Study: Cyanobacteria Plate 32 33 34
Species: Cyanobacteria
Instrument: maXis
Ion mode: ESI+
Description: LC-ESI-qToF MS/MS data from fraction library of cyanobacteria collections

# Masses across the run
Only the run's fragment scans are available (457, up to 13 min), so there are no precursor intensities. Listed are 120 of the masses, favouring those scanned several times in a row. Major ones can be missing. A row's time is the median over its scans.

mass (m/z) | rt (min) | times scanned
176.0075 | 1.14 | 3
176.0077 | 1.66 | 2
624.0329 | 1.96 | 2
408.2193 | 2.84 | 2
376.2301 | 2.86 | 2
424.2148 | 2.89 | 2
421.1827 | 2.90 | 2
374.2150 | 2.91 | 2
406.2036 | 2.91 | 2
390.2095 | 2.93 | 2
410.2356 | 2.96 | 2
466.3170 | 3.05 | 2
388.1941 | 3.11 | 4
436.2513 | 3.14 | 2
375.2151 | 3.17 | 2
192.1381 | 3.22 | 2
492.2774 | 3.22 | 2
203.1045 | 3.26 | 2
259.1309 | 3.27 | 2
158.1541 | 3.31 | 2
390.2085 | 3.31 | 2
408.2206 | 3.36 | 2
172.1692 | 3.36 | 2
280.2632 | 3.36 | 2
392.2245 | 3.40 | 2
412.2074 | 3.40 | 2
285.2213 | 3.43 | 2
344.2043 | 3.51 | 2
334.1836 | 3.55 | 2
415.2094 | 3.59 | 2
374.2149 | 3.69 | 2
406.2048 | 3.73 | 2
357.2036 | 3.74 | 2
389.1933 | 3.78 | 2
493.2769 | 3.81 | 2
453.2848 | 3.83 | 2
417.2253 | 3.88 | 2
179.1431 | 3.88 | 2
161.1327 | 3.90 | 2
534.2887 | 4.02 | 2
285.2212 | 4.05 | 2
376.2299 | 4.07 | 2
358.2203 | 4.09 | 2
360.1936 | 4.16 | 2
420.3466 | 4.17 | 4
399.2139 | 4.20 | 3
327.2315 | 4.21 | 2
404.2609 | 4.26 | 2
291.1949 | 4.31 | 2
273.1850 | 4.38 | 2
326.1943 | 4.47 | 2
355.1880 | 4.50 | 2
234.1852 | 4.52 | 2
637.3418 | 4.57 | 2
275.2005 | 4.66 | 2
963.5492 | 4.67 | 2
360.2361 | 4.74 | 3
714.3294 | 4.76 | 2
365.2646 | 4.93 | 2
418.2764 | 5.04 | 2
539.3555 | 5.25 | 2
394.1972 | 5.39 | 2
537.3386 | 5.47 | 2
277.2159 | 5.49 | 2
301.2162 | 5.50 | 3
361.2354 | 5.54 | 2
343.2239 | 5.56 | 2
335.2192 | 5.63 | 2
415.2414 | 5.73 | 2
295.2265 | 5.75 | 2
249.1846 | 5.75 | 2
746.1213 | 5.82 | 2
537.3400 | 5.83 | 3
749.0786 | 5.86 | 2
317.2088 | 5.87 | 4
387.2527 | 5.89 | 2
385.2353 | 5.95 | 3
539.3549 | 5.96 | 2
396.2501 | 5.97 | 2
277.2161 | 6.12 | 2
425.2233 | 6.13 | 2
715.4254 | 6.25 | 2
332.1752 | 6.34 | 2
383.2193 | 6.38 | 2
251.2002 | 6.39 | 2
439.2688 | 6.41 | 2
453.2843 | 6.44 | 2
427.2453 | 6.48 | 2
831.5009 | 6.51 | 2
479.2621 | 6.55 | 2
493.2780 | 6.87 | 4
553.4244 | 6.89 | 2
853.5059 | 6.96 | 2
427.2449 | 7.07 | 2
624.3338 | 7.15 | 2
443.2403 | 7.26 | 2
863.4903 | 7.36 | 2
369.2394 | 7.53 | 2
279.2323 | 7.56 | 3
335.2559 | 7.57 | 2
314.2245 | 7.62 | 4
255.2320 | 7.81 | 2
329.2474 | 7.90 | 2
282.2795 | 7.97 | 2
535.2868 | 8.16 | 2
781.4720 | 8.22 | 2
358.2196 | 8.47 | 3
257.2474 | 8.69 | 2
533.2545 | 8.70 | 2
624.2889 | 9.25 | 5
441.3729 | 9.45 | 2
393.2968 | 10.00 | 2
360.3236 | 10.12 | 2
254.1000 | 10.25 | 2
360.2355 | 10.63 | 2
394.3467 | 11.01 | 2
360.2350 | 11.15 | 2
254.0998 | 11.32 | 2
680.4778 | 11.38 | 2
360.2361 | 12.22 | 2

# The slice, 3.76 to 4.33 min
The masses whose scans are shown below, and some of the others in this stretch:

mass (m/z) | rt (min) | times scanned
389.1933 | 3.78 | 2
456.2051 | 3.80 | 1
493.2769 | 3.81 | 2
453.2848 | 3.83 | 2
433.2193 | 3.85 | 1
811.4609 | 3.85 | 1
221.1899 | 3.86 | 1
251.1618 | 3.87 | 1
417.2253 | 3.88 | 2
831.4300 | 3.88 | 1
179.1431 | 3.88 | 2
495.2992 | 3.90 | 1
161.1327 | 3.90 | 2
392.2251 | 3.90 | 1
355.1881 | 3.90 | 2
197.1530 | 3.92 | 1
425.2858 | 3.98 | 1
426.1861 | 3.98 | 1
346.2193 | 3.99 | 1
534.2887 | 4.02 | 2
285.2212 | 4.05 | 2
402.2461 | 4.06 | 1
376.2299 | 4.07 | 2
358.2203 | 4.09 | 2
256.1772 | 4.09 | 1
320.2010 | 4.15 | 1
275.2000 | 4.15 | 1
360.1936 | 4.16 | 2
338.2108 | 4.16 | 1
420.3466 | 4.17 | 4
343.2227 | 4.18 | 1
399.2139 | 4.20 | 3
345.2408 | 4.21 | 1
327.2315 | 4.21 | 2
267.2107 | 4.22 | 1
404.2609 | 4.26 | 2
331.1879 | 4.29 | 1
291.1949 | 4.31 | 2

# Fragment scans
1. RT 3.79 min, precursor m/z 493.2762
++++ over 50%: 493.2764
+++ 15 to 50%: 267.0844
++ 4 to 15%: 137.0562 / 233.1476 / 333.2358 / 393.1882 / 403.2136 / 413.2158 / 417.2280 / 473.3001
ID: Best ion formula, uncertain: C25H42NaO8+. A better scan would help confirm this. Estimated probability 0.71.
Peaks: 137.0562 C6H10NaO2+; 393.1882 C19H30NaO7+; 493.2764 precursor

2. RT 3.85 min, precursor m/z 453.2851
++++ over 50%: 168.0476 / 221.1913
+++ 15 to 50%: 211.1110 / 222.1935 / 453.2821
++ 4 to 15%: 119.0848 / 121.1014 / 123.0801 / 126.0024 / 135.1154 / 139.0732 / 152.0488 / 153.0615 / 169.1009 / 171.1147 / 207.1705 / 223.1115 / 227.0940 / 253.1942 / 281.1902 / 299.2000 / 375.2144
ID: Low-mass fragments fit 169.1009 C13H13+, 121.1014 C9H13+, 119.0848 C9H11+. No confident formula. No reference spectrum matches.

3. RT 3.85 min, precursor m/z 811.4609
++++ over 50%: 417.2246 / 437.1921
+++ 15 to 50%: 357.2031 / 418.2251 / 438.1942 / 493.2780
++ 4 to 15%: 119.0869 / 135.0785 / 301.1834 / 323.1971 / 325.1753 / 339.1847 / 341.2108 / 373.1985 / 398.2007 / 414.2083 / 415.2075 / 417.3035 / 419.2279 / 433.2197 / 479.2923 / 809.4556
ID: Best ion formula, uncertain: C44H68NaO12+. Estimated probability 0.74.
Peaks: 135.0785 C7H12NaO+; 323.1971 C20H28NaO2+; 325.1753 C19H26NaO3+; 357.2031 C20H30NaO4+; 419.2279 C20H35O9+

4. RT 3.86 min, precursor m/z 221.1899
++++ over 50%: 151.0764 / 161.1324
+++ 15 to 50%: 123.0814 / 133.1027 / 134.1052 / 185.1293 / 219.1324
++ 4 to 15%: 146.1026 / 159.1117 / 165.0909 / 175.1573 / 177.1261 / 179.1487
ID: Best ion formula, uncertain: C15H25O+.

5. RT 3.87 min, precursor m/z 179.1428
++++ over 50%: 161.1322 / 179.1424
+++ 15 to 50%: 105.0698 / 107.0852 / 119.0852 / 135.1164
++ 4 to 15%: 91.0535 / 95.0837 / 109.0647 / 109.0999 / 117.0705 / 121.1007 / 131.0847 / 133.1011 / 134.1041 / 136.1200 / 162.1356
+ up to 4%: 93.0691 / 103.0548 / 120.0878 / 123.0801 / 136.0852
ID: Ion formula C12H19O+; adduct and structure open. Estimated probability 1.00.
Peaks: 91.0535 C7H7+ (loss of C5H12O); 105.0698 C8H9+ (loss of C4H10O); 107.0852 C8H11+ (loss of C4H8O); 109.0647 C7H9O+ (loss of C5H10); 117.0705 C9H9+; 119.0852 C9H11+ (loss of C3H8O); 121.1007 C9H13+ (loss of C3H6O); 123.0801 C8H11O+ (loss of C4H8); 131.0847 C10H11+; 133.1011 C10H13+ (loss of C2H6O); 135.1164 C10H15+ (loss of C2H4O); 161.1322 C12H17+ (loss of H2O); 179.1424 precursor

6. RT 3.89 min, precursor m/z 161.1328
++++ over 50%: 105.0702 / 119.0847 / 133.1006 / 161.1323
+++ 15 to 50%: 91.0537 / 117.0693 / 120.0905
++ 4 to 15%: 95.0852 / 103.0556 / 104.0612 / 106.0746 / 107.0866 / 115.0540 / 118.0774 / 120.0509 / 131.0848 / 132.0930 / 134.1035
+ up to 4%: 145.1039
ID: Ion formula C12H17+; adduct and structure open. Estimated probability 1.00.
Peaks: 91.0537 C7H7+ (loss of C5H10); 95.0852 C7H11+ (loss of C5H6); 105.0702 C8H9+ (loss of C4H8); 107.0866 C8H11+ (loss of C4H6); 117.0693 C9H9+ (loss of C3H8); 119.0847 C9H11+ (loss of C3H6); 131.0848 C10H11+ (loss of C2H6); 133.1006 C10H13+ (loss of C2H4); 161.1323 precursor

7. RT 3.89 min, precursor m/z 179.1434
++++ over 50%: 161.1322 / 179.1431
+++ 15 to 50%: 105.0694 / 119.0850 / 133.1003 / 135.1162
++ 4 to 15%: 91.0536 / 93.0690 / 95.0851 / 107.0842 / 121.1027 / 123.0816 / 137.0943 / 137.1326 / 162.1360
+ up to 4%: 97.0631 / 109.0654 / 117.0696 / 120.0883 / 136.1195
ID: Ion formula C12H19O+; adduct and structure open. Estimated probability 1.00.
Peaks: 91.0536 C7H7+ (loss of C5H12O); 93.0690 C7H9+ (loss of C5H10O); 95.0851 C7H11+ (loss of C5H8O); 105.0694 C8H9+ (loss of C4H10O); 119.0850 C9H11+ (loss of C3H8O); 133.1003 C10H13+ (loss of C2H6O); 135.1162 C10H15+ (loss of C2H4O); 137.1326 C10H17+ (loss of C2H2O); 161.1322 C12H17+ (loss of H2O); 179.1431 precursor

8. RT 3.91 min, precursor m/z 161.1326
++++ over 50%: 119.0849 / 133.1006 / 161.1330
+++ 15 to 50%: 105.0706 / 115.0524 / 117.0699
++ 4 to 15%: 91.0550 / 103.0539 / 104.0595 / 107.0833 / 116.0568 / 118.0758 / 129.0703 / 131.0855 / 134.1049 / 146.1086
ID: Ion formula C12H17+; adduct and structure open. Estimated probability 1.00.
Peaks: 91.0550 C7H7+ (loss of C5H10); 103.0539 C8H7+ (loss of C4H10); 105.0706 C8H9+ (loss of C4H8); 117.0699 C9H9+ (loss of C3H8); 119.0849 C9H11+ (loss of C3H6); 131.0855 C10H11+ (loss of C2H6); 133.1006 C10H13+ (loss of C2H4); 161.1330 precursor

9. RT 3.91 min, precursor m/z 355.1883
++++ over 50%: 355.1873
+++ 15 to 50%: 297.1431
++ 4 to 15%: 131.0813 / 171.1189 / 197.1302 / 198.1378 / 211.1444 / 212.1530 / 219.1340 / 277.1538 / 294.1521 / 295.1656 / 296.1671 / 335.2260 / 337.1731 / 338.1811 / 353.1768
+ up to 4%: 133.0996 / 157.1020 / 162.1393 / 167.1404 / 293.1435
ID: Best ion formula, uncertain: C20H28NaO4+. A better scan would help confirm this.

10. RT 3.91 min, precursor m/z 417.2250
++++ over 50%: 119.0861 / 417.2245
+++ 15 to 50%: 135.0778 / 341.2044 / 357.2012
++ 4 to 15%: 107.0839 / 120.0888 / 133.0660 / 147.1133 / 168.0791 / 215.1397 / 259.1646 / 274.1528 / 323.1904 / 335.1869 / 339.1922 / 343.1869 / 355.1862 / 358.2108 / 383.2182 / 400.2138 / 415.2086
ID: Likely formula C22H34O6 ([M+Na]+, ion C22H34NaO6+). Estimated probability 0.97.
Peaks: 119.0861 C9H11+; 135.0778 C7H12NaO+; 215.1397 C13H20NaO+; 335.1869 C19H27O5+ (loss of C3H7NaO); 339.1922 C20H28NaO3+ (loss of C2H6O3); 343.1869 C19H28NaO4+ (loss of C3H6O2); 355.1862 C20H28NaO4+ (loss of C2H6O2); 357.2012 C20H30NaO4+ (loss of C2H4O2); 417.2245 precursor
Structure candidates for C22H34O6 [M+Na]+, most likely first: alcyonin, C=C1CC2OC(C3C(C(C)C)CC=C(C)C23)C(C)(O)C(OC(C)=O)CC1OO: 0.07; C=C1CC2OC3C4C(CC(C)C(OC(C)=O)C24)C(C)COC3(C)CCC1OO: 0.04; not listed: 0.89

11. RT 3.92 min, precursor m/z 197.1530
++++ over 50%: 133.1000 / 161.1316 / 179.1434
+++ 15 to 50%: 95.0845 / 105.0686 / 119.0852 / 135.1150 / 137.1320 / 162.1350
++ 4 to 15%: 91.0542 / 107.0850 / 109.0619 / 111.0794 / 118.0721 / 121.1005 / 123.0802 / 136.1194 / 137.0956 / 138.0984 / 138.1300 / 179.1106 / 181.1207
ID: Ion formula C12H21O2+; adduct and structure open. Estimated probability 1.00.
Peaks: 91.0542 C7H7+; 95.0845 C7H11+; 107.0850 C8H11+ (loss of C4H10O2); 111.0794 C7H11O+ (loss of C5H10O); 119.0852 C9H11+; 121.1005 C9H13+ (loss of C3H8O2); 123.0802 C8H11O+ (loss of C4H10O); 137.0956 C9H13O+ (loss of C3H8O); 137.1320 C10H17+ (loss of C2H4O2); 161.1316 C12H17+ (loss of 2 H2O); 179.1434 C12H19O+ (loss of H2O)

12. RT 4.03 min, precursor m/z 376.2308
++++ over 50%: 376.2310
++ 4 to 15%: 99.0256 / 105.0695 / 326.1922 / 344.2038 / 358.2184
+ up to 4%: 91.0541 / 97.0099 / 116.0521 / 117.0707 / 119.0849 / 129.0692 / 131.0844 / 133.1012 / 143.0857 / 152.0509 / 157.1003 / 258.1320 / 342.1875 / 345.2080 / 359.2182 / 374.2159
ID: Likely formula C22H33NO2S ([M+H]+, ion C22H34NO2S+). Estimated probability 0.77.
Peaks: 91.0541 C7H7+; 97.0099 C5H5S+; 99.0256 C5H7S+; 105.0695 C8H9+; 116.0521 C5H10NS+; 117.0707 C9H9+; 119.0849 C9H11+; 129.0692 C10H9+; 131.0844 C10H11+; 133.1012 C10H13+; 143.0857 C11H11+; 157.1003 C12H13+; 258.1320 C16H20NS+; 326.1922 C21H28NS+; 342.1875 C21H28NOS+; 344.2038 C21H30NOS+ (loss of CH4O); 358.2184 C22H32NOS+ (loss of H2O); 376.2310 precursor

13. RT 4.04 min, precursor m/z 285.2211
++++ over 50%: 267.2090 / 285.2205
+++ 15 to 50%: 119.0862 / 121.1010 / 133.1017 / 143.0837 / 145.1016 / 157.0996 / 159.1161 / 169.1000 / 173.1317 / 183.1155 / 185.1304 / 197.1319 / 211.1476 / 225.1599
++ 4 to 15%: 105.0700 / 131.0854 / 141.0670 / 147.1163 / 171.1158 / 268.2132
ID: Ion formula C20H29O+; adduct and structure open. Estimated probability 1.00.
Peaks: 105.0700 C8H9+; 119.0862 C9H11+; 121.1010 C9H13+; 131.0854 C10H11+; 133.1017 C10H13+; 145.1016 C11H13+; 147.1163 C11H15+; 159.1161 C12H15+; 169.1000 C13H13+; 171.1158 C13H15+; 173.1317 C13H17+; 183.1155 C14H15+; 197.1319 C15H17+ (loss of C5H12O); 211.1476 C16H19+ (loss of C4H10O); 267.2090 C20H27+ (loss of H2O); 285.2205 precursor

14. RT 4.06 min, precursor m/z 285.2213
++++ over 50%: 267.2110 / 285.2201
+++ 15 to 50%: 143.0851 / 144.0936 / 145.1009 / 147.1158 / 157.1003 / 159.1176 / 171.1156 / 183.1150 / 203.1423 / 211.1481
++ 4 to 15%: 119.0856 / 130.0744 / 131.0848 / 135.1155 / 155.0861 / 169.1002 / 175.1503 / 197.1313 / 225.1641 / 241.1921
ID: Ion formula C20H29O+; adduct and structure open. Estimated probability 1.00.
Peaks: 119.0856 C9H11+; 131.0848 C10H11+; 143.0851 C11H11+; 144.0936 C11H12+•; 145.1009 C11H13+; 147.1158 C11H15+; 155.0861 C12H11+; 157.1003 C12H13+; 159.1176 C12H15+; 169.1002 C13H13+; 171.1156 C13H15+; 197.1313 C15H17+ (loss of C5H12O); 203.1423 C14H19O+ (loss of C6H10); 211.1481 C16H19+ (loss of C4H10O); 225.1641 C17H21+ (loss of C3H8O); 267.2110 C20H27+ (loss of H2O); 285.2201 precursor

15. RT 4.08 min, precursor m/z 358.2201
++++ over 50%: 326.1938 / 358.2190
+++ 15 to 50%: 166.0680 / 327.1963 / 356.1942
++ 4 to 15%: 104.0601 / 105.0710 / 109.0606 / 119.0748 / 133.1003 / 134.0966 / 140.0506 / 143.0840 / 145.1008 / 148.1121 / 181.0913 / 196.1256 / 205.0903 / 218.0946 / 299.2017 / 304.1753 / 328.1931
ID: Elutes with scan 12, and the two masses fit one molecule, C22H33NO2S, as [M+H]+ there and [M+H-H2O]+ here. That would make the ion C22H32NOS+.
Peaks: 133.1003 C10H13+; 134.0966 C9H12N+; 145.1008 C11H13+; 148.1121 C10H14N+; 166.0680 C9H12NS+; 326.1938 C21H28NS+ (loss of CH4O); 358.2190 precursor

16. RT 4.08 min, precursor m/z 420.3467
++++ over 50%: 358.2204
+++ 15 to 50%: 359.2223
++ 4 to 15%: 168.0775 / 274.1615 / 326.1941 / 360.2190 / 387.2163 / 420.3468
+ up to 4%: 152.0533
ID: Best ion formula, uncertain: C26H46NO3+. A better scan would help confirm this. Much of the strong signal is not assigned to this ion.

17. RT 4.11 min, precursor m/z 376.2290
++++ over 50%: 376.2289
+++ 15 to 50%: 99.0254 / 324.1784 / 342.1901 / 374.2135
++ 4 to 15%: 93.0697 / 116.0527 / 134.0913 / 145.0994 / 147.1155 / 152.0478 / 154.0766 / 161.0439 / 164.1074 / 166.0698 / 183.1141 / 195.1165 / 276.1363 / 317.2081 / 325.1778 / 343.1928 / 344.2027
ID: Best ion formula, uncertain: C22H34NO2S+. A better scan would help confirm this.

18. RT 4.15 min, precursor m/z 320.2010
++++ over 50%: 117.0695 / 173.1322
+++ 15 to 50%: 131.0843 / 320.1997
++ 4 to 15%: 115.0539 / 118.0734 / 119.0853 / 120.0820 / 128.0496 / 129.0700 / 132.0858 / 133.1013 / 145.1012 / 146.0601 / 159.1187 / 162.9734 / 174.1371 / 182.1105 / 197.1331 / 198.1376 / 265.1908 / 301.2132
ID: Ion formula C22H26NO+; adduct and structure open. Estimated probability 0.94.
Peaks: 115.0539 C9H7+; 117.0695 C9H9+; 119.0853 C9H11+; 128.0496 C9H6N+; 129.0700 C10H9+; 133.1013 C10H13+; 145.1012 C11H13+; 146.0601 C9H8NO+; 173.1322 C13H17+; 197.1331 C15H17+; 320.1997 precursor

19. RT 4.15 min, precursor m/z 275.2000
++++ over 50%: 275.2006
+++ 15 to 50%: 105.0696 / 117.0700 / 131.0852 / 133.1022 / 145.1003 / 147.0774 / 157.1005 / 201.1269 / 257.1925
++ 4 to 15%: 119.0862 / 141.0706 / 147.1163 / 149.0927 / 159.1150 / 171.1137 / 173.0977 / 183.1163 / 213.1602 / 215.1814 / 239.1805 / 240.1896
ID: Ion formula C18H27O2+; adduct and structure open. Estimated probability 0.99.
Peaks: 105.0696 C8H9+; 117.0700 C9H9+; 119.0862 C9H11+; 131.0852 C10H11+; 133.1022 C10H13+; 141.0706 C11H9+; 145.1003 C11H13+; 147.1163 C11H15+; 157.1005 C12H13+; 201.1269 C14H17O+ (loss of C4H10O); 239.1805 C18H23+ (loss of 2 H2O); 275.2006 precursor

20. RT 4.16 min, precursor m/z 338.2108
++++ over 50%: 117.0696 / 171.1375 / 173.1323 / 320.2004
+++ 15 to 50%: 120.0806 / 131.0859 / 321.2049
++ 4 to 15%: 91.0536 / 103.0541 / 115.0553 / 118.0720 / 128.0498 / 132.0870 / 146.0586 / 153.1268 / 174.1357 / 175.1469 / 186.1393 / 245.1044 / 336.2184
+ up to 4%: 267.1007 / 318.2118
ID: Likely formula C22H27NO2 ([M+H]+, ion C22H28NO2+). Estimated probability 0.89. Likely class: Benzene and substituted derivatives.
Peaks: 91.0536 C7H7+; 103.0541 C8H7+; 117.0696 C9H9+; 120.0806 C8H10N+; 128.0498 C9H6N+; 131.0859 C10H11+; 153.1268 C10H17O+; 171.1375 C10H19O2+; 173.1323 C13H17+; 175.1469 C13H19+; 320.2004 C22H26NO+ (loss of H2O)

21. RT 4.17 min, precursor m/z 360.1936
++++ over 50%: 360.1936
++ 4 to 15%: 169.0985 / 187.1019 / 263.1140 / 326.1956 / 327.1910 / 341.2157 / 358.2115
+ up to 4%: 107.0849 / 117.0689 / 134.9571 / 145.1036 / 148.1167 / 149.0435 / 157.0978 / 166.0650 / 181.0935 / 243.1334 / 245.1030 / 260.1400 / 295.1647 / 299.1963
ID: Elutes with scan 20, and the two masses fit one molecule, C22H27NO2, as [M+H]+ there and [M+Na]+ here. That would make the ion C22H27NNaO2+.

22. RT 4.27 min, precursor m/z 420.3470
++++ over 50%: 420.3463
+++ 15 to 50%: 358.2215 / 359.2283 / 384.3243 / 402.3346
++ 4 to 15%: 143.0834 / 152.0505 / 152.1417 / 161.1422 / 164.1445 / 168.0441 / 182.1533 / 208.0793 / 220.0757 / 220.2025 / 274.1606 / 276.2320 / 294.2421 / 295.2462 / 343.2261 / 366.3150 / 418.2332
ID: Best ion formula, uncertain: C26H46NO3+.

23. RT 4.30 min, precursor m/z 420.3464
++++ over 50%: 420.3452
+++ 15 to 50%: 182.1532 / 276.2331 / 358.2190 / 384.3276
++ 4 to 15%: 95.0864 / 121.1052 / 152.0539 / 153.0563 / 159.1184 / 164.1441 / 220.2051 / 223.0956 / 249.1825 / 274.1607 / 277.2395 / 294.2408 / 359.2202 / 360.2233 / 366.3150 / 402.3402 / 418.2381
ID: Best ion formula, uncertain: C26H46NO3+.

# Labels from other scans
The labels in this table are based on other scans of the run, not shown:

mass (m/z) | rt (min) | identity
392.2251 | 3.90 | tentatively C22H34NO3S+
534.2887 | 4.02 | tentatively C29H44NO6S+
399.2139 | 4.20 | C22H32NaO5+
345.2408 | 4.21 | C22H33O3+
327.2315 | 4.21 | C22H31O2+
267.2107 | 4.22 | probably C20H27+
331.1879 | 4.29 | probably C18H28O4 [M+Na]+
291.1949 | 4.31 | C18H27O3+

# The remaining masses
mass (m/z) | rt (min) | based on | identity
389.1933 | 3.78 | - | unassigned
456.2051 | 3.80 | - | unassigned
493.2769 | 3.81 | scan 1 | tentatively C25H42NaO8+
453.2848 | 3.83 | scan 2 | unassigned
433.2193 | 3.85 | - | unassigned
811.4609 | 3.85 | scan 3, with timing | probably [2M+Na]+ of the molecule that gives 417.2253 (C22H34O6)
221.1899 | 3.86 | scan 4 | tentatively C15H25O+
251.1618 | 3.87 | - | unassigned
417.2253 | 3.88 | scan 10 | probably C22H34O6 [M+Na]+
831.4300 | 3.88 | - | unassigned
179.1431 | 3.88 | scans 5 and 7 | C12H19O+
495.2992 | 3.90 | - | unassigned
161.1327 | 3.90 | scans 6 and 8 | C12H17+
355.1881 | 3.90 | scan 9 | tentatively C20H28NaO4+
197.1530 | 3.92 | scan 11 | C12H21O2+
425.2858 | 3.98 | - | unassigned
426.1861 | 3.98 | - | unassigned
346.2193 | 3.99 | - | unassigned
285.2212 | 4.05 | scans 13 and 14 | C20H29O+
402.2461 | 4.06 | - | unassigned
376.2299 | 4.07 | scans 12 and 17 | probably C22H33NO2S [M+H]+
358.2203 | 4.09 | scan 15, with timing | probably [M+H-H2O]+ of the molecule that gives 376.2299 (C22H33NO2S)
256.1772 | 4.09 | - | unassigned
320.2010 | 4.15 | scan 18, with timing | probably [M+H-H2O]+ of the molecule that gives 338.2108 (C22H27NO2)
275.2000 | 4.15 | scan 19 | C18H27O2+
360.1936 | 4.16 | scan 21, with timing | probably [M+Na]+ of the molecule that gives 338.2108 (C22H27NO2)
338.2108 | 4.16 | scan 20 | probably C22H27NO2 [M+H]+
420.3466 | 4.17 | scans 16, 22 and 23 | tentatively C26H46NO3+ (the spectrum may be mixed)
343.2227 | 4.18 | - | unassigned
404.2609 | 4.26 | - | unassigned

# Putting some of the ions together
- At 3.88 min, 2 masses probably come from one molecule, C22H34O6: 417.2253 [M+Na]+ and 811.4609 [2M+Na]+.
- At 4.07 min, 2 masses probably come from one molecule, C22H33NO2S: 376.2299 [M+H]+ and 358.2203 [M+H-H2O]+.
- At 4.16 min, 3 masses probably come from one molecule, C22H27NO2: 338.2108 [M+H]+, 360.1936 [M+Na]+ and 320.2010 [M+H-H2O]+.